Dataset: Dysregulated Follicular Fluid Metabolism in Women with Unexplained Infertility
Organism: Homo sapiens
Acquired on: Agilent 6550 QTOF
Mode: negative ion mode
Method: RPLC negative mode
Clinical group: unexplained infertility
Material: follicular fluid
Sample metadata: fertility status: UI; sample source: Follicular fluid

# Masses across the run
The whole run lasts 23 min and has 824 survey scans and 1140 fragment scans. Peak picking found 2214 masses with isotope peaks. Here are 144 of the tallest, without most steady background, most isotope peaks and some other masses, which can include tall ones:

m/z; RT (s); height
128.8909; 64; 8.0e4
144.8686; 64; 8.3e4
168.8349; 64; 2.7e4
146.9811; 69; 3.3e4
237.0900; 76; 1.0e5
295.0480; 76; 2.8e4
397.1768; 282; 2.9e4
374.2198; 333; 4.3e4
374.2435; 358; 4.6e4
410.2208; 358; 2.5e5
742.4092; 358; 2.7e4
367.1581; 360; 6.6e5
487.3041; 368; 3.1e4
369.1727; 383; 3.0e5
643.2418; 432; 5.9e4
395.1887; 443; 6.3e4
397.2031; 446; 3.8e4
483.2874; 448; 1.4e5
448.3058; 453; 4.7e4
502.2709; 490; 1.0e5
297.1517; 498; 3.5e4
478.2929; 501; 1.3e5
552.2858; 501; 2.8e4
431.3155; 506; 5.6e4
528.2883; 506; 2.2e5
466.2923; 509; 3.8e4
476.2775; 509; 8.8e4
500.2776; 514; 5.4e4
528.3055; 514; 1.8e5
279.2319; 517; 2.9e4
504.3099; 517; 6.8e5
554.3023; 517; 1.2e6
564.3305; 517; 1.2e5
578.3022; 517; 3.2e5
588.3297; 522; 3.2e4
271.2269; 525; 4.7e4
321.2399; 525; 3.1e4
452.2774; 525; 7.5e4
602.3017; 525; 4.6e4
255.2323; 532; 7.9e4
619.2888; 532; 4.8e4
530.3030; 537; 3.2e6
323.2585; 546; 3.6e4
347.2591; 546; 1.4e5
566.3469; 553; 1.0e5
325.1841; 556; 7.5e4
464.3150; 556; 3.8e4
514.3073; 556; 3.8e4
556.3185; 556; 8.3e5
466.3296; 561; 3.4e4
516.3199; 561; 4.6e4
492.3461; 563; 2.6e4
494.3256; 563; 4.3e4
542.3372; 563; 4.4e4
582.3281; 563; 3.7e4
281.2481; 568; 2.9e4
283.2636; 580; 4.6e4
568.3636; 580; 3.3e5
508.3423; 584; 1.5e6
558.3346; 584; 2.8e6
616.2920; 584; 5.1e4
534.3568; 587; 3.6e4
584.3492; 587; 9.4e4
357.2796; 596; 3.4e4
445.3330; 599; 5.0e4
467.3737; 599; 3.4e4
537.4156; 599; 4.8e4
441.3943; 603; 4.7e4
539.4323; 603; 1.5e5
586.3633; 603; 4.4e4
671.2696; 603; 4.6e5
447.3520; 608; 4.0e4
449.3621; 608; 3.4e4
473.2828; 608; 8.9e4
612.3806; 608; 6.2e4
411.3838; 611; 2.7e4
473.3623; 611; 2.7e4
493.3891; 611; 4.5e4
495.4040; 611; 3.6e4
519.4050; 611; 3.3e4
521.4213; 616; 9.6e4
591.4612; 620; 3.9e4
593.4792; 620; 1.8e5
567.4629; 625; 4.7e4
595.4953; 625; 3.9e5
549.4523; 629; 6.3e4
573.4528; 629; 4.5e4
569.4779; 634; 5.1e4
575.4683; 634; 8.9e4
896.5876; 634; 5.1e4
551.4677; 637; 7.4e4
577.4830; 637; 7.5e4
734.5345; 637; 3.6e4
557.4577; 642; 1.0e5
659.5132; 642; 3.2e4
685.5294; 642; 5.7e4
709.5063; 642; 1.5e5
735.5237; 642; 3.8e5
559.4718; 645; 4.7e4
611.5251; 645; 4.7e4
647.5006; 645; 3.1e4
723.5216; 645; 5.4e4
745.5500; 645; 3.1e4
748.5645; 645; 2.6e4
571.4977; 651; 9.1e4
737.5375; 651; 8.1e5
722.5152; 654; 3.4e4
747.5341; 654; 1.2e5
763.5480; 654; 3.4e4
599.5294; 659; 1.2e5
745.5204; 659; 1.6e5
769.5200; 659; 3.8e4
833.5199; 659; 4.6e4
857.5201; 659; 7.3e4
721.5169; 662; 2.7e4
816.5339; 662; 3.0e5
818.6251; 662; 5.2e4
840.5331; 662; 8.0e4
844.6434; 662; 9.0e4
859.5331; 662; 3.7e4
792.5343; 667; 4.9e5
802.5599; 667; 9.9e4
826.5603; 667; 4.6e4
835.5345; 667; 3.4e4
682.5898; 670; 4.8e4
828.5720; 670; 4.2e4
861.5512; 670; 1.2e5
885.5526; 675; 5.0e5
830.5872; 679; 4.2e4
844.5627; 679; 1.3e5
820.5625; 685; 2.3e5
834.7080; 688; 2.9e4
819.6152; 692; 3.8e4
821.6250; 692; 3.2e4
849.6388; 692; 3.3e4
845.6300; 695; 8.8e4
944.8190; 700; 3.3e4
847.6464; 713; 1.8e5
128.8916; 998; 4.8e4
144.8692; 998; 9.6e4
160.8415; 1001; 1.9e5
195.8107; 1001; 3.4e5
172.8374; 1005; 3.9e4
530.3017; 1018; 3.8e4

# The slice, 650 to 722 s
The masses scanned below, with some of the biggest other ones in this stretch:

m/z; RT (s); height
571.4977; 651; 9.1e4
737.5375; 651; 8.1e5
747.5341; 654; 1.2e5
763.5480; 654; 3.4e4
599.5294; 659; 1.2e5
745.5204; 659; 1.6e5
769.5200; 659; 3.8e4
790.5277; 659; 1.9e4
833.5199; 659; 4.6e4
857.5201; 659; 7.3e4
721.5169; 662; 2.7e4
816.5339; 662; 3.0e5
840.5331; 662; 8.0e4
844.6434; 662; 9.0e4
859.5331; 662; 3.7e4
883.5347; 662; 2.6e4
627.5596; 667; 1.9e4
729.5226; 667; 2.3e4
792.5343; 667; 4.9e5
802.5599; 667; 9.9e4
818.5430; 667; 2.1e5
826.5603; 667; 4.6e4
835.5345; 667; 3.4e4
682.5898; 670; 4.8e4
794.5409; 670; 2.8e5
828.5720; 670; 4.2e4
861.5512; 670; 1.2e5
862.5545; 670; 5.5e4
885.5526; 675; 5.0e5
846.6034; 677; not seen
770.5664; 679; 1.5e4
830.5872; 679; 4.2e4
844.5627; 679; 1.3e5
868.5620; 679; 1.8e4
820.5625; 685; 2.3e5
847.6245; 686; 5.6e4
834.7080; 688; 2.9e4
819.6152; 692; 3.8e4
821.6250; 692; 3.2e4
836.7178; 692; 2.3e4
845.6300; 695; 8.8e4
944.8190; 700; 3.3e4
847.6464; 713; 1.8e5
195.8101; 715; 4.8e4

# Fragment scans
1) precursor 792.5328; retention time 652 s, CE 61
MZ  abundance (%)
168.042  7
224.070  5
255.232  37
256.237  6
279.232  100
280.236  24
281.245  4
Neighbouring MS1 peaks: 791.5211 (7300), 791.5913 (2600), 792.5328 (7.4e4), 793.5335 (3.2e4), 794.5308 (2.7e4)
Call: Ion formula probably C41H79NO11P-. The call may need more than this one scan. Confidence 0.51.
Peak assignments: m/z 281.245 C18H33O2-; m/z 255.232 C16H31O2-; m/z 224.070 C14H10NO2-; m/z 168.042 C4H11NO4P-

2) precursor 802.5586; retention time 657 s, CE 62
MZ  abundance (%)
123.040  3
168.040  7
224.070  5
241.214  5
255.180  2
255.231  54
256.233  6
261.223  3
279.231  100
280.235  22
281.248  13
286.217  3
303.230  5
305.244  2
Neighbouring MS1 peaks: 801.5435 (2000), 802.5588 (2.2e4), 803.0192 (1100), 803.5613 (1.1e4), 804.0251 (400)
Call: Lipid PC 34:2 (C42H80NO8P, [M+HCOO]-); chains and positions are not fixed. Confidence 0.94.
Peak assignments: m/z 303.230 C20H31O2-; m/z 279.231 C18H31O2-; m/z 255.231 C16H31O2-; m/z 241.214 C15H29O2-; m/z 224.070 C14H10NO2-

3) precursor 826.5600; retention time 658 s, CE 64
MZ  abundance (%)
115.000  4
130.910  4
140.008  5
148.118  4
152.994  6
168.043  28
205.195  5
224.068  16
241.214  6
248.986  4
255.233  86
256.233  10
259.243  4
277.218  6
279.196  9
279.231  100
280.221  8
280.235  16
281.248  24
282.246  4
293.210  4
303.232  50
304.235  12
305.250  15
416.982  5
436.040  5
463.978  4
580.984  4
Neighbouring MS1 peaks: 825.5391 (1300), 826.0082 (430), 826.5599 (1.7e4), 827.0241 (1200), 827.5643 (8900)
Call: Probably PC 36:4, C44H80NO8P, as [M+HCOO]-. Confidence 0.77.
Peak assignments: m/z 303.232 C20H31O2-; m/z 293.210 C18H29O3-; m/z 279.231 C18H31O2-; m/z 279.196 C17H27O3-; m/z 224.068 C7H15NO5P-; m/z 205.195 C15H25-; m/z 168.043 C11H6NO-; m/z 152.994 C3H6O5P-

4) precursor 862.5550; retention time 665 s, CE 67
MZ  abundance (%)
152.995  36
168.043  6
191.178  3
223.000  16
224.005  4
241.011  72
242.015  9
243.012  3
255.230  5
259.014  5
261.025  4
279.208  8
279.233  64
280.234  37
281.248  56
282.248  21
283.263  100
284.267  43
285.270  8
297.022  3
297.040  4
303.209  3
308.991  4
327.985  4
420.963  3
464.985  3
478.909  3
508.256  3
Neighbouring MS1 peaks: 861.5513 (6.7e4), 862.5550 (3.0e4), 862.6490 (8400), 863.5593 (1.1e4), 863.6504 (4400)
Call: Tentatively the lipid PE 42:7 (C47H80NO8P, [M+HCOO]-). Confidence 0.59.
Peak assignments: m/z 327.985 C11H7NO9P-; m/z 283.263 C18H35O2-; m/z 281.248 C18H33O2-; m/z 259.014 C13H8O4P-; m/z 255.230 C16H31O2-; m/z 223.000 C6H8O7P-; m/z 152.995 C3H6O5P-

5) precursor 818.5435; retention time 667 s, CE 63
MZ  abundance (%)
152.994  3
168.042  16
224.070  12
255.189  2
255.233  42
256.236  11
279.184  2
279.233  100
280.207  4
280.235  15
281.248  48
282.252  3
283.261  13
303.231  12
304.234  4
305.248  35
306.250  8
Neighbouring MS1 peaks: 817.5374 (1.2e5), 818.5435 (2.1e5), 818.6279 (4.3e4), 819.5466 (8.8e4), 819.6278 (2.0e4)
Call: Ion formula probably C44H82ClNO8P-.

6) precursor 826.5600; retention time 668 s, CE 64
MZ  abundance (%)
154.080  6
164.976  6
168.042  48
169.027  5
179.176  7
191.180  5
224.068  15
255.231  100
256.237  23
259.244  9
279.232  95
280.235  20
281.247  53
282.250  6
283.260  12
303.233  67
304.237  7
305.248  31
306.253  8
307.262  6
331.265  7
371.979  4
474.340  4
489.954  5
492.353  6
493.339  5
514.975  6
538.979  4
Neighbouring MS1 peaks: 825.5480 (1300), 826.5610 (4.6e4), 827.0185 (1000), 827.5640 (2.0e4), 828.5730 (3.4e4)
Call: Probably PC 36:4, C44H80NO8P, as [M+HCOO]-. Confidence 0.78.
Peak assignments: m/z 493.339 C29H50O4P-; m/z 307.262 C20H35O2-; m/z 281.247 C18H33O2-; m/z 279.232 C18H31O2-; m/z 255.231 C16H31O2-; m/z 224.068 C7H15NO5P-; m/z 191.180 C14H23-; m/z 168.042 C4H11NO4P-

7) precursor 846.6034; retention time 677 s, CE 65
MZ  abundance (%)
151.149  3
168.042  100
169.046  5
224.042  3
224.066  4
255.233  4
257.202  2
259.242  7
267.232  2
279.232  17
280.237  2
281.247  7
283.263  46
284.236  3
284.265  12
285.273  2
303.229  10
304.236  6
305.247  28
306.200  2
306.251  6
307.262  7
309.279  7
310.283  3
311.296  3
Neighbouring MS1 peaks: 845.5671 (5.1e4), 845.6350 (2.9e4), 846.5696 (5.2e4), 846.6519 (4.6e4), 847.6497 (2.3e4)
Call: Ion formula probably C49H84NO10-. Confidence 0.58.
Peak assignments: m/z 309.279 C20H37O2-; m/z 307.262 C20H35O2-; m/z 305.247 C20H33O2-; m/z 303.229 C20H31O2-; m/z 283.263 C18H35O2-; m/z 281.247 C18H33O2-; m/z 279.232 C18H31O2-; m/z 259.242 C19H31-; m/z 168.042 C8H8O4-•

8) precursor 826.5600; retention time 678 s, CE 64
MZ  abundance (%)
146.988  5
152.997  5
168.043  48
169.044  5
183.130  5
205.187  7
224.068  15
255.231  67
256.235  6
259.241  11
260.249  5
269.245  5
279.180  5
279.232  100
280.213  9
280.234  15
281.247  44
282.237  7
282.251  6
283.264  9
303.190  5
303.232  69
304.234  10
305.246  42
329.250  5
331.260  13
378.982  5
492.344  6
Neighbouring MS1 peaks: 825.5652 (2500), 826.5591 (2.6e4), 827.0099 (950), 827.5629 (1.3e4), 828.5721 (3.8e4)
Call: Ion formula probably C45H81NO10P-. Confidence 0.84.
Peak assignments: m/z 492.344 C25H51NO6P-; m/z 331.260 C22H35O2-; m/z 305.246 C20H33O2-; m/z 281.247 C18H33O2-; m/z 279.232 C18H31O2-; m/z 279.180 C13H27O6-; m/z 269.245 C17H33O2-; m/z 259.241 C19H31-; m/z 255.231 C16H31O2-; m/z 224.068 C7H15NO5P-; m/z 168.043 C4H11NO4P-

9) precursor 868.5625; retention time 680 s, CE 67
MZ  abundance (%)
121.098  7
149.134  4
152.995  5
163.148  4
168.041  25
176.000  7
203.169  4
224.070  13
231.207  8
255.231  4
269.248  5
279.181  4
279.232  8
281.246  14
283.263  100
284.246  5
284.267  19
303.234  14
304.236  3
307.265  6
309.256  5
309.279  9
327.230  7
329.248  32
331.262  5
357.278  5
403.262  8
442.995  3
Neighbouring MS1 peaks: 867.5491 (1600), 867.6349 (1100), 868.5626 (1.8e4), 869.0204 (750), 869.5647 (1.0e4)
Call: Ion formula probably C45H84NNaO11P-. This ion alone may not settle the call. Confidence 0.83.
Peak assignments: m/z 403.262 C28H35O2-; m/z 357.278 C24H37O2-; m/z 331.262 C22H35O2-; m/z 329.248 C22H33O2-; m/z 327.230 C22H31O2-; m/z 309.279 C20H37O2-; m/z 283.263 C18H35O2-; m/z 281.246 C18H33O2-; m/z 279.232 C18H31O2-; m/z 269.248 C17H33O2-; m/z 224.070 C14H10NO2-; m/z 163.148 C12H19-

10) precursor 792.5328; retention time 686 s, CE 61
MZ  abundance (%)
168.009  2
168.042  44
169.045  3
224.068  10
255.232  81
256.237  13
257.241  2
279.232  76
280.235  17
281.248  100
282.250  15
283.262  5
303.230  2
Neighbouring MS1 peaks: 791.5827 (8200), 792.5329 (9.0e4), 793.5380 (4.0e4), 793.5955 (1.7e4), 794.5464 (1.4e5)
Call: This mass peaks at the same time as that of scan 2, and the two masses fit one molecule, C42H80NO8P, as [M+HCOO]- there and [M+Cl]- here. Going by this scan only: Ion formula probably C41H79NO11P-. The call may need more than this one scan. Confidence 0.63.
Peak assignments: m/z 283.262 C18H35O2-; m/z 281.248 C18H33O2-; m/z 279.232 C18H31O2-; m/z 255.232 C16H31O2-; m/z 224.068 C7H15NO5P-; m/z 168.042 C4H11NO4P-

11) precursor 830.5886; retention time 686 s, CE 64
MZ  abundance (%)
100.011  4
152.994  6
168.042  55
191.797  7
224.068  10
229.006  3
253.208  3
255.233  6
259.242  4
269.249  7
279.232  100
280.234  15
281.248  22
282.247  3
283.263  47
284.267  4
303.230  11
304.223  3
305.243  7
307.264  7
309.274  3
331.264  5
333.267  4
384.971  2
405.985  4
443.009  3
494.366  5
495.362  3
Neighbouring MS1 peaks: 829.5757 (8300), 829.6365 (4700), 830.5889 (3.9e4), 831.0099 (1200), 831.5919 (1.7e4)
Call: Probably PC 36:2, C44H84NO8P, as [M+HCOO]-. Confidence 0.74.
Peak assignments: m/z 303.230 C20H31O2-; m/z 283.263 C18H35O2-; m/z 281.248 C18H33O2-; m/z 259.242 C19H31-; m/z 224.068 C7H15NO5P-; m/z 168.042 C4H11NO4P-; m/z 152.994 C3H6O5P-

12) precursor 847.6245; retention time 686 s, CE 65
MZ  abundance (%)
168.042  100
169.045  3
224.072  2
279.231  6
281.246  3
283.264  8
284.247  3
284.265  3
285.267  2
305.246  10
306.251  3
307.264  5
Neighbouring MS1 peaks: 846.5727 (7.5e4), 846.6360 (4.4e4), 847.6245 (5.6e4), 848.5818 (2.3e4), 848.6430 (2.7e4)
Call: Tentatively the lipid PE 40:1 (C45H88NO8P, [M+HCOO]-). What was isolated is the M+1 isotope of that ion. Confidence 0.53.

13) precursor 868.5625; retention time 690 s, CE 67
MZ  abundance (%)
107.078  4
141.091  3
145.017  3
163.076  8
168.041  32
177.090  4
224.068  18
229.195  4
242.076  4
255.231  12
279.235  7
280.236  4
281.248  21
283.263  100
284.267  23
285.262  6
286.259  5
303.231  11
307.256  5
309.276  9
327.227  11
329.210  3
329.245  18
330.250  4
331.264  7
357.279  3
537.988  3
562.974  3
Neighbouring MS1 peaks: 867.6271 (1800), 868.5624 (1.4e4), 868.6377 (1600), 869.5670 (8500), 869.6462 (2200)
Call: Ion formula probably C45H84NNaO11P-. This ion alone may not settle the call. Confidence 0.83.
Peak assignments: m/z 303.231 C20H31O2-; m/z 283.263 C18H35O2-; m/z 281.248 C18H33O2-; m/z 255.231 C16H31O2-; m/z 163.076 C10H11O2-

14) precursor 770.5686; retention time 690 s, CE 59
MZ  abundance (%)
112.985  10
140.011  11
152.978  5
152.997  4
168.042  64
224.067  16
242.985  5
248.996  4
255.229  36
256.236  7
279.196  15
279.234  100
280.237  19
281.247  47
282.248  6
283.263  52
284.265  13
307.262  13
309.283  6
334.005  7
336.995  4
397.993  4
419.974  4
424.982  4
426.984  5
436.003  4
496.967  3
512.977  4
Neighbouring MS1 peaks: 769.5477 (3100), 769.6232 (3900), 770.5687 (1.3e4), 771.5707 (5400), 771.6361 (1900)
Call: Fragments are those of a phosphatidylethanolamine. Mass fits PE 18:0_20:2, C43H82NO8P, as [M-H]-.
Peak assignments: m/z 307.262 C20H35O2-; m/z 283.263 C18H35O2-; m/z 281.247 C18H33O2-; m/z 255.229 C16H31O2-; m/z 224.067 C7H15NO5P-; m/z 168.042 C4H11NO4P-; m/z 140.011 C2H7NO4P-

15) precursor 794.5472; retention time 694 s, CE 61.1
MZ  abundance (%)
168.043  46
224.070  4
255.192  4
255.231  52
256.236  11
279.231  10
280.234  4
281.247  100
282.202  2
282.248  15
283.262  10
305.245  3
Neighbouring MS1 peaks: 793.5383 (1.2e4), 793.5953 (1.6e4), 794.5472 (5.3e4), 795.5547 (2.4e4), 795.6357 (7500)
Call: Tentatively the lipid PC 34:1 (C42H82NO8P, [M+Cl]-). Confidence 0.52.
Peak assignments: m/z 283.262 C18H35O2-; m/z 281.247 C18H33O2-; m/z 279.231 C18H31O2-; m/z 255.231 C16H31O2-

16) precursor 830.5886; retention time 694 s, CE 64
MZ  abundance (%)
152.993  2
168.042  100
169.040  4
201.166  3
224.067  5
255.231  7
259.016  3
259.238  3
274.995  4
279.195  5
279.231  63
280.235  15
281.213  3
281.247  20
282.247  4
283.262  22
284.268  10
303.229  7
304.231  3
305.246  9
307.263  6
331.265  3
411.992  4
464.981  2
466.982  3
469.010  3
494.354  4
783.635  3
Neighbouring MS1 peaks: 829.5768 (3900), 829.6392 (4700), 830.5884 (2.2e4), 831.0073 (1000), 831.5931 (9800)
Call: Probably PC 36:2, C44H84NO8P, as [M+HCOO]-. Confidence 0.74.
Peak assignments: m/z 307.263 C20H35O2-; m/z 305.246 C20H33O2-; m/z 303.229 C20H31O2-; m/z 283.262 C18H35O2-; m/z 281.247 C18H33O2-; m/z 279.231 C18H31O2-; m/z 279.195 C17H27O3-; m/z 255.231 C16H31O2-; m/z 224.067 C7H15NO5P-; m/z 168.042 C4H11NO4P-

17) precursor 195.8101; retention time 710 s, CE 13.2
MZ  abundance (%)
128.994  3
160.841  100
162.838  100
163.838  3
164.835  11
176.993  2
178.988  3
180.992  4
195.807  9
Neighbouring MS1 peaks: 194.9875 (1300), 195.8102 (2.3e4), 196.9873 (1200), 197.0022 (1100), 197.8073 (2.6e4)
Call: Reads as inorganic or metal-containing ion. Confidence 0.80.

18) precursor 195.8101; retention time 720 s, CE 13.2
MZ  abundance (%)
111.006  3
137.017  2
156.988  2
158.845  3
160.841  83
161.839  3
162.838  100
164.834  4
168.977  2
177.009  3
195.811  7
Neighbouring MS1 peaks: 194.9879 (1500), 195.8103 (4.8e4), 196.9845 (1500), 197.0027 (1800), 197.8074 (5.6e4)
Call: Reads as inorganic or metal-containing ion. Confidence 0.80.

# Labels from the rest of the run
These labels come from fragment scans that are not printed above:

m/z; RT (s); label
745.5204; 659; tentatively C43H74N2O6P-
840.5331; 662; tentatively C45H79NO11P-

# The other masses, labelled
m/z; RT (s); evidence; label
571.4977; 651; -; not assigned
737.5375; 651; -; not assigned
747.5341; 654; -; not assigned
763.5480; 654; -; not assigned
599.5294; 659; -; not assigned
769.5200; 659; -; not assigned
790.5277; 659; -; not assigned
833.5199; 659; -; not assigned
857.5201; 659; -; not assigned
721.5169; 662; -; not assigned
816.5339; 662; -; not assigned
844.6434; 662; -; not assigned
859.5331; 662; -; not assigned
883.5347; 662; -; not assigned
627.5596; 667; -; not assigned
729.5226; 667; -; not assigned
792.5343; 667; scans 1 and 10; tentatively C41H79NO11P-
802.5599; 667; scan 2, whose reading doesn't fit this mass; not assigned
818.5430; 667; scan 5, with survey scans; probably an isotope peak of 816.5339, and not the ion that its scan alone suggests
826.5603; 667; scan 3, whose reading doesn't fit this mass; not assigned
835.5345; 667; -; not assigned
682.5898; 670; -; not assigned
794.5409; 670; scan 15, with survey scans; probably an isotope peak of 792.5343, and not the ion that its scan alone suggests
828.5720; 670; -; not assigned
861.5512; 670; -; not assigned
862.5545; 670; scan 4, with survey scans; probably an isotope peak of 861.5512, and not the ion that its scan alone suggests
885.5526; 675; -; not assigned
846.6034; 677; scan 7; tentatively C49H84NO10- (not in the survey scan, so doubtful)
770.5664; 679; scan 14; PE 18:0_20:2, C43H82NO8P [M-H]-
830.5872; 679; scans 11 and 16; likely PC 36:2, C44H84NO8P [M+HCOO]-
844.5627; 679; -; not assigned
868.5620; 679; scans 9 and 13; tentatively C45H84NNaO11P-
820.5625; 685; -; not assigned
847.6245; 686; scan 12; perhaps an isotope peak of C46H89NO10P-
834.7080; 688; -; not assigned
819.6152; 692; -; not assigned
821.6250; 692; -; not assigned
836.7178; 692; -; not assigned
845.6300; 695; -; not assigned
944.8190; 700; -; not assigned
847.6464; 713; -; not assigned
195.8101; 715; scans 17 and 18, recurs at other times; probably an inorganic or metal-containing ion (perhaps background, or a peak's tail)